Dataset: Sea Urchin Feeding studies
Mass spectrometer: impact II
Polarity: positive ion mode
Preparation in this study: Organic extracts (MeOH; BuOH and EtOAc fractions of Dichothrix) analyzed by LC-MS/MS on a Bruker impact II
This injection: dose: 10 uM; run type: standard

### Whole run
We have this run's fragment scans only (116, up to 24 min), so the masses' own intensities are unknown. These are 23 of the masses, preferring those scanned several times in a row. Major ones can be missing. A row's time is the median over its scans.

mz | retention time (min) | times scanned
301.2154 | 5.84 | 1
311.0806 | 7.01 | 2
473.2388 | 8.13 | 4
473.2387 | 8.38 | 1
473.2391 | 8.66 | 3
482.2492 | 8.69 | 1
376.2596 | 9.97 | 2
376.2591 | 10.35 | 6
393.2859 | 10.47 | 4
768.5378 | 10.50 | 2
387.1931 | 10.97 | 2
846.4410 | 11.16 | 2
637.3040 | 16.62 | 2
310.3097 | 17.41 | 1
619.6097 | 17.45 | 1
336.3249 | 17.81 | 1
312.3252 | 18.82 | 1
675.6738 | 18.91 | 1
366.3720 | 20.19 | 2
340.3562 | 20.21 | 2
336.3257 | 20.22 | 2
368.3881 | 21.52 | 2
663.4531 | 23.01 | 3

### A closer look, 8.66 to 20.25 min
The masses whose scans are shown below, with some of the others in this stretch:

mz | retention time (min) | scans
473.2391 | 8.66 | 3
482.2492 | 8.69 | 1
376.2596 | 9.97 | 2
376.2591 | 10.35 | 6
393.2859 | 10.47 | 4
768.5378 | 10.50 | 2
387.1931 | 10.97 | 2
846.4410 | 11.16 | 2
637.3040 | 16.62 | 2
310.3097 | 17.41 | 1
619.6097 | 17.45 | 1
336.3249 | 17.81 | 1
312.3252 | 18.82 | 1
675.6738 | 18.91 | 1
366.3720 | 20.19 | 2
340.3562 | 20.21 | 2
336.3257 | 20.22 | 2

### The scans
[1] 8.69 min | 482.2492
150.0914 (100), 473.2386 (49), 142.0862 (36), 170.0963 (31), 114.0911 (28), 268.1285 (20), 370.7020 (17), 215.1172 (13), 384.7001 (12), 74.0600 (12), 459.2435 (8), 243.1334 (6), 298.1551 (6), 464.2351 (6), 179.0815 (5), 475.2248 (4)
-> Low-mass fragments fit 170.0963 C12H12N+, 150.0914 C9H12NO+, 142.0862 C7H12NO2+, 114.0911 C6H12NO+, 74.0600 C3H8NO+. Formula: undetermined. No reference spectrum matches.

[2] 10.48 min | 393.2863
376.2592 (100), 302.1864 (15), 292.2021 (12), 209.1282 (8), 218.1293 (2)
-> [M+NH4]+ of C21H33N3O3; best candidate, uncertain: CC(C)(C)C(=O)Nc1cc(NC(=O)C(C)(C)C)cc(NC(=O)C(C)(C)C)c1.
Assigned peaks: m/z 376.2592 C21H34N3O3+ (NH3 lost); m/z 302.1864 C19H26O3+•; m/z 292.2021 C16H26N3O2+; m/z 209.1282 C11H17N2O2+
Candidates for C21H33N3O3 [M+NH4]+, with the chance of each: CC(C)(C)C(=O)Nc1cc(NC(=O)C(C)(C)C)cc(NC(=O)C(C)(C)C)c1, p=0.65; N-[3,5-bis(2-methylbutanoylamino)phenyl]-2-methylbutanamide, CCC(C)C(=O)Nc1cc(NC(=O)C(C)CC)cc(NC(=O)C(C)CC)c1, p=0.05; not listed, p=0.30

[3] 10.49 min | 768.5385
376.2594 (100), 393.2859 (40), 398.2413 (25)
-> Elutes with scan 2, and the two masses fit one molecule, C21H33N3O3, as [M+NH4]+ there and [2M+NH4]+ here. [2M+NH4]+ of C21H33N3O3; best candidate, uncertain: CC(C)(C)C(=O)Nc1cc(NC(=O)C(C)(C)C)cc(NC(=O)C(C)(C)C)c1. This ion alone may not settle the call.
Assigned peaks: m/z 393.2859 C21H37N4O3+; m/z 376.2594 C21H34N3O3+

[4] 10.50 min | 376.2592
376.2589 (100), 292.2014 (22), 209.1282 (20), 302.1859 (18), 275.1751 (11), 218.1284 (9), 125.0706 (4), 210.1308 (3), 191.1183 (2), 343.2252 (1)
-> [M+H]+ of C21H33N3O3; best candidate, uncertain: CC(C)(C)C(=O)Nc1cc(NC(=O)C(C)(C)C)cc(NC(=O)C(C)(C)C)c1.
Assigned peaks: m/z 376.2589 C21H34N3O3+ (precursor); m/z 302.1859 C17H24N3O2+ (C4H10O lost); m/z 292.2014 C16H26N3O2+ (C5H8O lost); m/z 275.1751 C16H23N2O2+; m/z 218.1284 C12H16N3O+; m/z 209.1282 C11H17N2O2+; m/z 191.1183 C11H15N2O+; m/z 125.0706 C6H9N2O+
Candidates for C21H33N3O3 [M+H]+, with the chance of each: CC(C)(C)C(=O)Nc1cc(NC(=O)C(C)(C)C)cc(NC(=O)C(C)(C)C)c1, p=0.69; not listed, p=0.31

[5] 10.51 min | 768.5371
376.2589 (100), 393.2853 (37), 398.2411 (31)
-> Comes out with scan 2, and together they fit one molecule, C21H33N3O3, as [M+NH4]+ there and [2M+NH4]+ here. [2M+NH4]+ of C21H33N3O3; best candidate, uncertain: CC(C)(C)C(=O)Nc1cc(NC(=O)C(C)(C)C)cc(NC(=O)C(C)(C)C)c1. This ion alone may not settle the call.
Assigned peaks: m/z 393.2853 C21H37N4O3+; m/z 376.2589 C21H34N3O3+

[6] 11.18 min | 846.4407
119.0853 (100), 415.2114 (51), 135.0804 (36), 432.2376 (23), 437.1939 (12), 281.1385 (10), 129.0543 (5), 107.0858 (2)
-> Low-mass fragments fit 135.0804 C9H11O+, 119.0853 C9H11+. Formula: undetermined. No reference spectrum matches.

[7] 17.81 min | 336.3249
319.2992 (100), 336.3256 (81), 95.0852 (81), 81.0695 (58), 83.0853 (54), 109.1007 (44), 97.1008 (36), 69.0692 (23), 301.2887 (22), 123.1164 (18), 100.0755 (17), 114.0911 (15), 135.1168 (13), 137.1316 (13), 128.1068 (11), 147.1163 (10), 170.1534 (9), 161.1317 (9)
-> Likely formula C22H41NO ([M+H]+, ion C22H42NO+).
Assigned peaks: m/z 336.3256 C22H42NO+ (precursor); m/z 319.2992 C22H39O+ (NH3 lost); m/z 301.2887 C22H37+ (H2O + NH3 lost); m/z 170.1534 C10H20NO+; m/z 161.1317 C12H17+; m/z 147.1163 C11H15+; m/z 137.1316 C10H17+; m/z 135.1168 C10H15+; m/z 128.1068 C7H14NO+; m/z 123.1164 C9H15+; m/z 114.0911 C6H12NO+; m/z 109.1007 C8H13+; m/z 100.0755 C5H10NO+; m/z 97.1008 C7H13+; m/z 95.0852 C7H11+; m/z 83.0853 C6H11+; m/z 81.0695 C6H9+; m/z 69.0692 C5H9+

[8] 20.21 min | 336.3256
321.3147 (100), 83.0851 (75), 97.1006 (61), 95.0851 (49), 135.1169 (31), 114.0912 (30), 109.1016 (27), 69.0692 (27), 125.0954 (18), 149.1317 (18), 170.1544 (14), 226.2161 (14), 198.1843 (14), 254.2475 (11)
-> Tentative composition C22H42NO+.
Assigned peaks: m/z 254.2475 C16H32NO+ (C6H10 lost); m/z 226.2161 C14H28NO+; m/z 198.1843 C12H24NO+; m/z 170.1544 C10H20NO+; m/z 149.1317 C11H17+; m/z 135.1169 C10H15+; m/z 125.0954 C8H13O+; m/z 114.0912 C6H12NO+; m/z 109.1016 C8H13+; m/z 97.1006 C7H13+; m/z 95.0851 C7H11+; m/z 83.0851 C6H11+; m/z 69.0692 C5H9+

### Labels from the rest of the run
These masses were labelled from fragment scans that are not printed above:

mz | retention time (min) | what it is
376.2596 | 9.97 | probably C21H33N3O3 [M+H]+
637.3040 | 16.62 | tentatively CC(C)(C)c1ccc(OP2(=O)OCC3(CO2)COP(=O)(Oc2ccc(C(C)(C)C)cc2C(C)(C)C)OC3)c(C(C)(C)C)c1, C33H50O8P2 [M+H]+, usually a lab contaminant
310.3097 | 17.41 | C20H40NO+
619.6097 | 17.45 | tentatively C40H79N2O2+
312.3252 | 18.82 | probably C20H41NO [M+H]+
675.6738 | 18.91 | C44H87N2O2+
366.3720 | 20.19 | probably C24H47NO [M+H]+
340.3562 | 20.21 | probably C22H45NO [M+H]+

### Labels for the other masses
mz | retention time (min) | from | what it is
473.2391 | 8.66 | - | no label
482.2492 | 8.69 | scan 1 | no label
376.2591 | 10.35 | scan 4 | tentatively CC(C)(C)C(=O)Nc1cc(NC(=O)C(C)(C)C)cc(NC(=O)C(C)(C)C)c1, C21H33N3O3 [M+H]+, usually a lab contaminant
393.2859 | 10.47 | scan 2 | tentatively CC(C)(C)C(=O)Nc1cc(NC(=O)C(C)(C)C)cc(NC(=O)C(C)(C)C)c1, C21H33N3O3 [M+NH4]+, usually a lab contaminant
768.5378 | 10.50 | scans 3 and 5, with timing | probably [2M+NH4]+ of the molecule that gives 393.2859 (C21H33N3O3), usually a lab contaminant
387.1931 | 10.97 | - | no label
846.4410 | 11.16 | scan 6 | no label
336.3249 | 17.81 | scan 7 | probably C22H41NO [M+H]+
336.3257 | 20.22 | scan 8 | tentatively C22H42NO+

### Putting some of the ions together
- At 10.47 min, 2 masses probably come from one molecule, tentatively CC(C)(C)C(=O)Nc1cc(NC(=O)C(C)(C)C)cc(NC(=O)C(C)(C)C)c1 (C21H33N3O3), usually a lab contaminant: 393.2859 [M+NH4]+ and 768.5378 [2M+NH4]+.